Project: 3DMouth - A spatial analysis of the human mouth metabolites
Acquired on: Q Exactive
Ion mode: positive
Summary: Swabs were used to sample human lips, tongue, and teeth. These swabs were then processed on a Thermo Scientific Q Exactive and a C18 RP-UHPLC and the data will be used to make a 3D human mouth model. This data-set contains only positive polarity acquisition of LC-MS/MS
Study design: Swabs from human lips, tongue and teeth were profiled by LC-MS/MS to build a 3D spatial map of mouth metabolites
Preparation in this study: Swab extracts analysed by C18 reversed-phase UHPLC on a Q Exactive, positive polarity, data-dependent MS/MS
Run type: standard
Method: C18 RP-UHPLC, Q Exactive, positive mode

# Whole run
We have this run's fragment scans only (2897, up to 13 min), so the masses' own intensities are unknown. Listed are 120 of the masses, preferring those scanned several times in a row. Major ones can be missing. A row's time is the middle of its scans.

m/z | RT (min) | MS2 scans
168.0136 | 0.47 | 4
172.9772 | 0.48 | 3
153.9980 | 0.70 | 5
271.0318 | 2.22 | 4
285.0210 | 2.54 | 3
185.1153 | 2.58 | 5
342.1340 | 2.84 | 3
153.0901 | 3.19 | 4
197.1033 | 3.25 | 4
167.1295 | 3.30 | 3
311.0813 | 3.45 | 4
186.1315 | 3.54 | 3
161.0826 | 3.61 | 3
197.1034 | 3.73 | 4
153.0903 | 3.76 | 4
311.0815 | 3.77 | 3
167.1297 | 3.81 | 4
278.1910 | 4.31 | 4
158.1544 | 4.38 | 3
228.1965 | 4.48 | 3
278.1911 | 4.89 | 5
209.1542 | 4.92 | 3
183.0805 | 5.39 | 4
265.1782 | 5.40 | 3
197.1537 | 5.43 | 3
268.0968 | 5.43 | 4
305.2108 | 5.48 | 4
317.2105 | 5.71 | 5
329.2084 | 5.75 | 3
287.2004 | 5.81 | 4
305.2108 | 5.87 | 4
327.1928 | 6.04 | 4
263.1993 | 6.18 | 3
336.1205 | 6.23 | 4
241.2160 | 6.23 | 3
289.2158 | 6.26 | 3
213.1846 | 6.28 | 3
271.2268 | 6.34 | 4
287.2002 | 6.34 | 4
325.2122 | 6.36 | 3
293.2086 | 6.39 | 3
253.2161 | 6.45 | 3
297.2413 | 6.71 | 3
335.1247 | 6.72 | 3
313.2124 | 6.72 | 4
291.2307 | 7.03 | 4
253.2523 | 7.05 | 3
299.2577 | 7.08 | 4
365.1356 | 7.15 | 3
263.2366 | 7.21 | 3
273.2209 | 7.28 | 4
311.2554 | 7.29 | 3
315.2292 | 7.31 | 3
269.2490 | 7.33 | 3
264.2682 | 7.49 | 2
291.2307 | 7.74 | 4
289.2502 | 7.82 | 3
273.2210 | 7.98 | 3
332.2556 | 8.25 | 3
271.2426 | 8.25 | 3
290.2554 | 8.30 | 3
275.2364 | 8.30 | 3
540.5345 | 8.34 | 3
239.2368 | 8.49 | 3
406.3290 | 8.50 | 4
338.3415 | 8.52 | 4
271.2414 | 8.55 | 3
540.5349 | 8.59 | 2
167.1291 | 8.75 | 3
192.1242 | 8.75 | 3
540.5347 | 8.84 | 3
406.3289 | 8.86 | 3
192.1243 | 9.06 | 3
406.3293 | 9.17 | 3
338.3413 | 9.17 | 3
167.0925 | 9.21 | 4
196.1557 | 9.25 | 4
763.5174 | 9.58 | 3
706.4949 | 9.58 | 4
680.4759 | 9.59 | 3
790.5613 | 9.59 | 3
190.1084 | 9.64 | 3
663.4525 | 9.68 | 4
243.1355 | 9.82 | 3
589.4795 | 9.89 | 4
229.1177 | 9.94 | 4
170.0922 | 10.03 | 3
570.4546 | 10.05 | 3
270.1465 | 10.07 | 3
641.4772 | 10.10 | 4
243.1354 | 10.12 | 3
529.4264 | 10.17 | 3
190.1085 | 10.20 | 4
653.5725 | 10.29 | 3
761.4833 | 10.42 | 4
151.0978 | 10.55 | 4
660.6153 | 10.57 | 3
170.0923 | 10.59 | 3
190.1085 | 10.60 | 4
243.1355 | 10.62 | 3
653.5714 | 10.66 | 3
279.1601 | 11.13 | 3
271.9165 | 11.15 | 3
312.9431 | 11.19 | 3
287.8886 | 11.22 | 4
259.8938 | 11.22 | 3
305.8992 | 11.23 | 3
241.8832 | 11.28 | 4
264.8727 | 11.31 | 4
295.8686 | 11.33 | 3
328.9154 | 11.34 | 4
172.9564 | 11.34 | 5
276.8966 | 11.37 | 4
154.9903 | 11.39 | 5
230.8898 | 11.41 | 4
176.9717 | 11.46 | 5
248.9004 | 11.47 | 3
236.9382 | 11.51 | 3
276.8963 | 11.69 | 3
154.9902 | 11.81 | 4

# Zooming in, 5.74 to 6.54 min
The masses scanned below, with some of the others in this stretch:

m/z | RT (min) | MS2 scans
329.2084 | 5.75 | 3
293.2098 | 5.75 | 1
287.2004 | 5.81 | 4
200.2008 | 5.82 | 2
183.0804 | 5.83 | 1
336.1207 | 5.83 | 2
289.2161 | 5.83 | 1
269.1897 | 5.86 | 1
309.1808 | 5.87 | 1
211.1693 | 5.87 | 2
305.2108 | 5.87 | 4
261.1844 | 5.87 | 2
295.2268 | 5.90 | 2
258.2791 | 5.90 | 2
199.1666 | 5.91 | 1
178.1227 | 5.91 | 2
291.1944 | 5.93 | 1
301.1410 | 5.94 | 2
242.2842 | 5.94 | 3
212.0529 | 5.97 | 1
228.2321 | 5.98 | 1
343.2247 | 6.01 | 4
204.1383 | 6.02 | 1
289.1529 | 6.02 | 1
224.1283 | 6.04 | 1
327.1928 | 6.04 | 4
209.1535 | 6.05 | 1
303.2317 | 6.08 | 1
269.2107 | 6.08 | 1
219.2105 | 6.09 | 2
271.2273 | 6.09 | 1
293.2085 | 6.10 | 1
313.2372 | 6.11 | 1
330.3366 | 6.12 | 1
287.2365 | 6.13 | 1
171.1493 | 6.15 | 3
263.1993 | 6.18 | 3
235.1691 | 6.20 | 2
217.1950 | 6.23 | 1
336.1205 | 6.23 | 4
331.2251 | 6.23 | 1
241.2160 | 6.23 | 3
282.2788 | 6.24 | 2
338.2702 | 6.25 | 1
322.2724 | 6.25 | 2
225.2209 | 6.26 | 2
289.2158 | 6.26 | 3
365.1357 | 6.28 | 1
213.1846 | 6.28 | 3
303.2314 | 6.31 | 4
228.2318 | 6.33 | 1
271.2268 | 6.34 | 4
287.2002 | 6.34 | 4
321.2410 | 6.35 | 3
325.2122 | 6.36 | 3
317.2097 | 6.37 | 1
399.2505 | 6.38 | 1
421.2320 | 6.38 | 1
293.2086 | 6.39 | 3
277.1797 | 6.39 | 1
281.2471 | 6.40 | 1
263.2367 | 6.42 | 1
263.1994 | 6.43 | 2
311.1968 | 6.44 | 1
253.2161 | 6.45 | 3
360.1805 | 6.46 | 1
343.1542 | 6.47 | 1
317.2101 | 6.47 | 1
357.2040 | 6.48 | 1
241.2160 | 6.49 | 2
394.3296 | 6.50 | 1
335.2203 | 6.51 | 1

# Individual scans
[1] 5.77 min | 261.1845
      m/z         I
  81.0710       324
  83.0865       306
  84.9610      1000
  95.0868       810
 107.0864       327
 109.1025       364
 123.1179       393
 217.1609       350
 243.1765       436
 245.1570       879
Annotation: Small ions: 123.1179 C9H15+, 107.0864 C8H11+, 83.0865 C6H11+.

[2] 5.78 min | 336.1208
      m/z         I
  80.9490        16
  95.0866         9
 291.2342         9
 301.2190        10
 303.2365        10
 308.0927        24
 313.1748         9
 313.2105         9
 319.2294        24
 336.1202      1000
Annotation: The ion is C18H19NNaO4+. This ion alone may not settle the call.

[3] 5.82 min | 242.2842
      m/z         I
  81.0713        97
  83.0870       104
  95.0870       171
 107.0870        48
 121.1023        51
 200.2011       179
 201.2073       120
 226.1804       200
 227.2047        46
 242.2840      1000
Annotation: Tentative composition C16H36N+. This scan alone may not settle the call.

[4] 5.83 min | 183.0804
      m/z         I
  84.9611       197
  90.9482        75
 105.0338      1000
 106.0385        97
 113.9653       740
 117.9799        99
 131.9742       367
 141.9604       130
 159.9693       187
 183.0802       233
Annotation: C13H10O, seen as [M+H]+; assigned to Benzophenone, O=C(c1ccccc1)c1ccccc1. Some main peaks are unassigned, so the spectrum may be mixed.

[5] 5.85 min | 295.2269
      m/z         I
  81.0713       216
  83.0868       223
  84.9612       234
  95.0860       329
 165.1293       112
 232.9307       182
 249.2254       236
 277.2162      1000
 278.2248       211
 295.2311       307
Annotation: The ion is C18H31O3+.
Peaks: 295.2311 C18H31O3+ (precursor); 278.2248 C18H30O2+•; 277.2162 C18H29O2+ loss of H2O; 95.0860 C7H11+; 83.0868 C6H11+

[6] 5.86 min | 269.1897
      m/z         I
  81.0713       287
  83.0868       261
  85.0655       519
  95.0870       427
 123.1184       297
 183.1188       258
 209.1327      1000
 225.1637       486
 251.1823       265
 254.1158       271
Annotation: Formula candidates: C19H25O+, score 0.64. Assuming C19H25O+: fragments: 225.1637 C17H21+, 209.1327 C16H17+, 85.0655 C5H9O+, 83.0868 C6H11+.

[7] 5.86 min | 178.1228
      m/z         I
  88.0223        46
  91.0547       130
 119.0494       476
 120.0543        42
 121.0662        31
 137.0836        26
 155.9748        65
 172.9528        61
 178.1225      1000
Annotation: The ion is C11H16NO+. This scan alone may not settle the call.
Peaks: 178.1225 C11H16NO+ (precursor); 121.0662 C8H9O+ loss of C3H7N; 119.0494 C8H7O+ loss of C3H9N; 91.0547 C7H7+ loss of C4H9NO

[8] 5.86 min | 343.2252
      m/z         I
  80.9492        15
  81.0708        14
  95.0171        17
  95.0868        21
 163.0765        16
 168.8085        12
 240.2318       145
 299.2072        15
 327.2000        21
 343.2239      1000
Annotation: Tentative composition C20H32NaO3+. This scan alone may not settle the call.

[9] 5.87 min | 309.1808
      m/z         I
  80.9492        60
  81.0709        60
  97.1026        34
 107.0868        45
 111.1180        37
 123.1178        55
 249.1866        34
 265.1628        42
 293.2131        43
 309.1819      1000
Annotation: Tentative composition C16H25N2O4+.

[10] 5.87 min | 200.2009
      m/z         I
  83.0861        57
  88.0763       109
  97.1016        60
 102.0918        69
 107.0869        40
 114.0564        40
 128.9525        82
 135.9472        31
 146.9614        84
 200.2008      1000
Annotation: The ion is C12H26NO+. This scan alone may not settle the call.

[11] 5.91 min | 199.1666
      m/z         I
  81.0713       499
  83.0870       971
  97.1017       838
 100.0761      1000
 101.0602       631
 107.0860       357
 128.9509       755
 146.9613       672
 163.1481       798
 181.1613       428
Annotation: Not annotated.

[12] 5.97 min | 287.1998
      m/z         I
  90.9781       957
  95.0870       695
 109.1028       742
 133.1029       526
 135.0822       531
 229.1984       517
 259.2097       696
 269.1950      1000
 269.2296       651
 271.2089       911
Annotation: Unassigned.

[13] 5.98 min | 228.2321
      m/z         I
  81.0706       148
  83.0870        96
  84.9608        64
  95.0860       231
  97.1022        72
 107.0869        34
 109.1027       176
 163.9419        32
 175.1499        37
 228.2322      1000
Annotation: Tentative composition C14H30NO+.

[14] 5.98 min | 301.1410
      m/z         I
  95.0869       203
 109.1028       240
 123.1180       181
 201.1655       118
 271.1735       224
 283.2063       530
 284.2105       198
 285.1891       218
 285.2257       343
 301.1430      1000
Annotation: Tentative composition C16H22NaO4+.

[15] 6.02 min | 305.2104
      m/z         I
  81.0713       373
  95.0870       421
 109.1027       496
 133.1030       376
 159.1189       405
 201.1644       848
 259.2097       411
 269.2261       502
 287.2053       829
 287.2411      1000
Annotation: Unassigned.

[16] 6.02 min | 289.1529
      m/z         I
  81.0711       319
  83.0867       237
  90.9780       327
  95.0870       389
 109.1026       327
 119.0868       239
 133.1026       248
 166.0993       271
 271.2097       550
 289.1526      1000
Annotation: No annotation.

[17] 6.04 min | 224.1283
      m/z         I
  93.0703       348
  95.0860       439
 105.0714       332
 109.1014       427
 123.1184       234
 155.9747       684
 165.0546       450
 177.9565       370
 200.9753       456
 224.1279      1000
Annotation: Tentative composition C12H18NO3+. This scan alone may not settle the call.

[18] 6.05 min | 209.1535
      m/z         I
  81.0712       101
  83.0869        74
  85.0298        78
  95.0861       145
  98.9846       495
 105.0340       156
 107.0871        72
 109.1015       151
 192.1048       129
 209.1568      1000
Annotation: Small ions: 109.1015 C8H13+, 95.0861 C7H11+.

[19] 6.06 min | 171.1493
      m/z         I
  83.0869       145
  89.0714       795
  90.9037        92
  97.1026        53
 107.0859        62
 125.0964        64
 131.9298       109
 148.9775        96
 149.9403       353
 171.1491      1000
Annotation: Likely formula C9H18N2O ([M+H]+, ion C9H19N2O+).
Peaks: 171.1491 C9H19N2O+ (precursor); 125.0964 C8H13O+ loss of CH6N2; 107.0859 C8H11+; 89.0714 C3H9N2O+ loss of C6H10

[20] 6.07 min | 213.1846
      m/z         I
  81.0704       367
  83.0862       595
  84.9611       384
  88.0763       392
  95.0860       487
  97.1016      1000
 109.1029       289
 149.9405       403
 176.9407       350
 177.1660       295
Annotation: The ion is C13H25O2+.

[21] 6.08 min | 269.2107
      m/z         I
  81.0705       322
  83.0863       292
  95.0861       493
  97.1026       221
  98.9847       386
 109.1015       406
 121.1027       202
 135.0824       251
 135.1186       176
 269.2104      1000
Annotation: Small ions: 109.1015 C8H13+, 95.0861 C7H11+, 83.0863 C6H11+, 81.0705 C6H9+.

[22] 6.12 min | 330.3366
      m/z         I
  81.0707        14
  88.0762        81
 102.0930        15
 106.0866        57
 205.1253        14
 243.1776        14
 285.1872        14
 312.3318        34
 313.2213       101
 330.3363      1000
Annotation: The ion is C20H44NO2+.

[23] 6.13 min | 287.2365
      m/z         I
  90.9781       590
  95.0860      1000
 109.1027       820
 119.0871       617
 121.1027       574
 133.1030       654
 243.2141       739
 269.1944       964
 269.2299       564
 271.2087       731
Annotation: Small ions: 95.0860 C7H11+.

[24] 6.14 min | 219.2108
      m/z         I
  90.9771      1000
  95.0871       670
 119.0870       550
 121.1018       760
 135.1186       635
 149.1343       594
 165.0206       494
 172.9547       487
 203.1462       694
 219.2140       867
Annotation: The ion is C16H27+. This scan alone may not settle the call.

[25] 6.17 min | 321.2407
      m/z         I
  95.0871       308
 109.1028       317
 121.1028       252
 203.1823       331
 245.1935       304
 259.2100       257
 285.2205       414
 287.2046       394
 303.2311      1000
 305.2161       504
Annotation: Precursor loses H2O to 303.2311, 2 H2O to 285.2205.

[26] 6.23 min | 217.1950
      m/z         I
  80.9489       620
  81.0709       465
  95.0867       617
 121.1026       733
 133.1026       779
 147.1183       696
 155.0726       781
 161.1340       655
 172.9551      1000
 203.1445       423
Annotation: Tentative composition C16H25+.

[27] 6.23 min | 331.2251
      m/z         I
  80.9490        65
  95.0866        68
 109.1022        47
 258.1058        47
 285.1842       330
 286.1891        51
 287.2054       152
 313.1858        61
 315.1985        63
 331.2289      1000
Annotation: Precursor loses C2H6O to 285.1842. Small ions: 109.1022 C8H13+, 95.0866 C7H11+.

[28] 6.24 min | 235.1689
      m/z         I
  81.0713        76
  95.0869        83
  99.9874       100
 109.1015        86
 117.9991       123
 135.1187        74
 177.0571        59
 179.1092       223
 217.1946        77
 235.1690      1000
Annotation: Tentative composition C15H23O2+.

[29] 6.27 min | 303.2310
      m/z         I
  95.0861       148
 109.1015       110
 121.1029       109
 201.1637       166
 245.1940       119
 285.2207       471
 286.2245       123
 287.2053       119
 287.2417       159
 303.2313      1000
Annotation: The ion is C20H31O2+.

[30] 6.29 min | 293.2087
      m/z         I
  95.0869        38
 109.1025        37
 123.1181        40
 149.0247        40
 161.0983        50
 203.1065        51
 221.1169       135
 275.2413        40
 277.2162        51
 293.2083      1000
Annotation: The ion is C16H30NaO3+. This ion alone may not settle the call.

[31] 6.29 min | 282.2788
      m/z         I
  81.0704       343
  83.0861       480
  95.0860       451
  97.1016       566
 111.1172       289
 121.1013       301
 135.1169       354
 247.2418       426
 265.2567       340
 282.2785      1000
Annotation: Formula candidates: C18H36NO+, score 0.47. Precursor loses H2O + NH3 to 247.2418. Small ions: 111.1172 C8H15+, 97.1016 C7H13+, 95.0860 C7H11+, 83.0861 C6H11+, 81.0704 C6H9+.

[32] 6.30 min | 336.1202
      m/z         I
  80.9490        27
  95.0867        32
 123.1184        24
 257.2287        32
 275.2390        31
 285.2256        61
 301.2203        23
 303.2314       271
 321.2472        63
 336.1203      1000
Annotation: The ion is C18H19NNaO4+. This ion alone may not settle the call.

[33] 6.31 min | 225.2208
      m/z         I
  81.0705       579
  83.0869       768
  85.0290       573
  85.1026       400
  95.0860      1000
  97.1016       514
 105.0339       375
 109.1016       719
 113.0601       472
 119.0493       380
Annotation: Tentative composition C15H29O+. This scan alone may not settle the call.

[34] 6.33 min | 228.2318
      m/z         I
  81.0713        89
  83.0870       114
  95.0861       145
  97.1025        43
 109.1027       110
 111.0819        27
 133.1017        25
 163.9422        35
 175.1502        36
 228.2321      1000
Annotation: The ion is C14H30NO+. This scan alone may not settle the call.

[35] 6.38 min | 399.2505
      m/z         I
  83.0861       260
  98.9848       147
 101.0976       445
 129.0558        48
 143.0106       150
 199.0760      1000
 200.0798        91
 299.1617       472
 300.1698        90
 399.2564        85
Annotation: [M+H]+ of C18H39O7P, probably Tri(butoxyethyl)phosphate, CCCCOCCOP(=O)(OCCOCCCC)OCCOCCCC.

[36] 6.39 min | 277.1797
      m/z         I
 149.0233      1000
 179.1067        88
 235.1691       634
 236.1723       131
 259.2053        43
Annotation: Formula candidates: C17H25O3+, score 0.77. Assuming C17H25O3+: assigned product ions: 235.1691 C15H23O2+, 179.1067 C11H15O2+, 149.0233 C8H5O3+. Precursor loses C2H2O to 235.1691.

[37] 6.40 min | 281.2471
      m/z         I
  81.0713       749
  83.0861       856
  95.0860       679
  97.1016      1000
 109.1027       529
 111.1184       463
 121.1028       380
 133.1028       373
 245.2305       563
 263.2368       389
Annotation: The ion is C18H33O2+. This scan alone may not settle the call.

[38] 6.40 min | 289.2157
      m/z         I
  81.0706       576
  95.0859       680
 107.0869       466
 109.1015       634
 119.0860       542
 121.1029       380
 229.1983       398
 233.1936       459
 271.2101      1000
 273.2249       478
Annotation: Small ions: 119.0860 C9H11+, 109.1015 C8H13+, 95.0859 C7H11+, 81.0706 C6H9+.

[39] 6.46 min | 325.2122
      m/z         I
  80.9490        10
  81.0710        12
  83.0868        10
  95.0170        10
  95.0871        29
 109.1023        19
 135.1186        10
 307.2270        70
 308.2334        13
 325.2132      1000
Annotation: Tentative composition C20H30NaO2+. This ion alone may not settle the call.

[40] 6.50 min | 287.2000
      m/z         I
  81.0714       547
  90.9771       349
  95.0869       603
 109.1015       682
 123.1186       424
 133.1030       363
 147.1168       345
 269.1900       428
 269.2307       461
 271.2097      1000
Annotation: Precursor loses H2O to 269.1900. Small ions: 147.1168 C11H15+, 109.1015 C8H13+.

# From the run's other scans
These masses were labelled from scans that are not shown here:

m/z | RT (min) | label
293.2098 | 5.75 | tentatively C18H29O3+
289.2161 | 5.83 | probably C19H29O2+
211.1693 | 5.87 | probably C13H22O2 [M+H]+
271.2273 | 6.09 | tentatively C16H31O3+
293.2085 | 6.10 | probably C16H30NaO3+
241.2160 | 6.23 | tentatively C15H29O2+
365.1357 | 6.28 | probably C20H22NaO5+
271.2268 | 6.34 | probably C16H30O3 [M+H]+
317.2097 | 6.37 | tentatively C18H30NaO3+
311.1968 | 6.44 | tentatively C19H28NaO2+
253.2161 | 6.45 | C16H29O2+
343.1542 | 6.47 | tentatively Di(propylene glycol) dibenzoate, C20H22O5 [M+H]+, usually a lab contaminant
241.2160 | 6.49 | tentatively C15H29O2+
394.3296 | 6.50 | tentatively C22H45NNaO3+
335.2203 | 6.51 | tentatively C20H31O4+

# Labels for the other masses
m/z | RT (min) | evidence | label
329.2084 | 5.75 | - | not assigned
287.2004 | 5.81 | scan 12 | not assigned
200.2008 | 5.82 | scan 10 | probably C12H26NO+
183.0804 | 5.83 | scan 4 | likely Benzophenone, C13H10O [M+H]+ (the spectrum may be mixed), usually a lab contaminant
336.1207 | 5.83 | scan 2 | probably C18H19NNaO4+
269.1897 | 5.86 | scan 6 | not assigned
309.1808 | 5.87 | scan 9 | tentatively C16H25N2O4+
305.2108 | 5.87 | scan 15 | not assigned
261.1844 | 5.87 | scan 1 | not assigned
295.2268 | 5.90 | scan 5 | C18H31O3+
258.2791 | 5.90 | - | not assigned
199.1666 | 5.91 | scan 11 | not assigned
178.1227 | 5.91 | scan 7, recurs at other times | probably C11H16NO+ (perhaps background, or a peak's tail)
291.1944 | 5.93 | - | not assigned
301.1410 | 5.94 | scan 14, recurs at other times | tentatively C16H22NaO4+ (perhaps background, or a peak's tail)
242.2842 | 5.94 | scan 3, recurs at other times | tentatively C16H36N+ (perhaps background, or a peak's tail)
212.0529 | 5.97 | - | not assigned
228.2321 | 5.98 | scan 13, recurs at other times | tentatively C14H30NO+ (perhaps background, or a peak's tail)
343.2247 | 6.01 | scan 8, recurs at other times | tentatively C20H32NaO3+ (perhaps background, or a peak's tail)
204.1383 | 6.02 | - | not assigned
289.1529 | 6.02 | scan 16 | not assigned
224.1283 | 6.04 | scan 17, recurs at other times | tentatively C12H18NO3+ (perhaps background, or a peak's tail)
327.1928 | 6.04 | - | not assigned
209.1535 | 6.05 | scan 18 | not assigned
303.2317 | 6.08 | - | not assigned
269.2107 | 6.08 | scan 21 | not assigned
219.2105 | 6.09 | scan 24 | probably C16H27+
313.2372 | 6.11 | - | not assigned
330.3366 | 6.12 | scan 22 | probably C20H44NO2+
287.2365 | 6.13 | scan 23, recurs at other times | not assigned (perhaps background, or a peak's tail)
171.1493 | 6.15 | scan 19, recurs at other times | probably C9H18N2O [M+H]+ (perhaps background, or a peak's tail)
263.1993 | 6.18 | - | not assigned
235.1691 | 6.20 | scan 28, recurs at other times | tentatively C15H23O2+ (perhaps background, or a peak's tail)
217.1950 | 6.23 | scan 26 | tentatively C16H25+
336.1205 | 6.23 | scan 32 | probably C18H19NNaO4+
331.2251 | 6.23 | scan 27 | not assigned
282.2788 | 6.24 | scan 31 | not assigned
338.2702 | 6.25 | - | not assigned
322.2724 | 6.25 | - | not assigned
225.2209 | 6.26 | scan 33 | tentatively C15H29O+
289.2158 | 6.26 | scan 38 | not assigned
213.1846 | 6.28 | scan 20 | probably C13H25O2+
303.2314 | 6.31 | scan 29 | probably C20H31O2+
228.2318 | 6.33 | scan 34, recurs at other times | probably C14H30NO+ (perhaps background, or a peak's tail)
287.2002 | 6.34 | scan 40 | not assigned
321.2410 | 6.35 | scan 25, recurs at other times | not assigned (perhaps background, or a peak's tail)
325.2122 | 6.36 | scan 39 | tentatively C20H30NaO2+
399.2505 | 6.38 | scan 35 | likely Tri(butoxyethyl)phosphate, C18H39O7P [M+H]+, usually a lab contaminant
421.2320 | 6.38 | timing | probably [M+Na]+ of the molecule that gives 399.2505 (likely Tri(butoxyethyl)phosphate), usually a lab contaminant
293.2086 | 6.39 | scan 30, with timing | probably [M+Na]+ of the molecule that gives 271.2268 (C16H30O3)
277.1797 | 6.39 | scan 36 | not assigned
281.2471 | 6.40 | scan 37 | probably C18H33O2+
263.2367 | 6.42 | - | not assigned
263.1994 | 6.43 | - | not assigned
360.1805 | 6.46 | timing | probably [M+NH4]+ of the molecule that gives 343.1542 (tentatively Di(propylene glycol) dibenzoate), usually a lab contaminant
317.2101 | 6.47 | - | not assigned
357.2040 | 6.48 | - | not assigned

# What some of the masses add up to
- At 6.34 min, 2 masses probably come from one molecule, C16H30O3: 271.2268 [M+H]+ and 293.2086 [M+Na]+.
- At 6.38 min, 2 masses probably come from one molecule, likely Tri(butoxyethyl)phosphate (C18H39O7P), usually a lab contaminant: 399.2505 [M+H]+ and 421.2320 [M+Na]+.
- At 6.47 min, 2 masses probably come from one molecule, tentatively Di(propylene glycol) dibenzoate (C20H22O5), usually a lab contaminant: 343.1542 [M+H]+ and 360.1805 [M+NH4]+.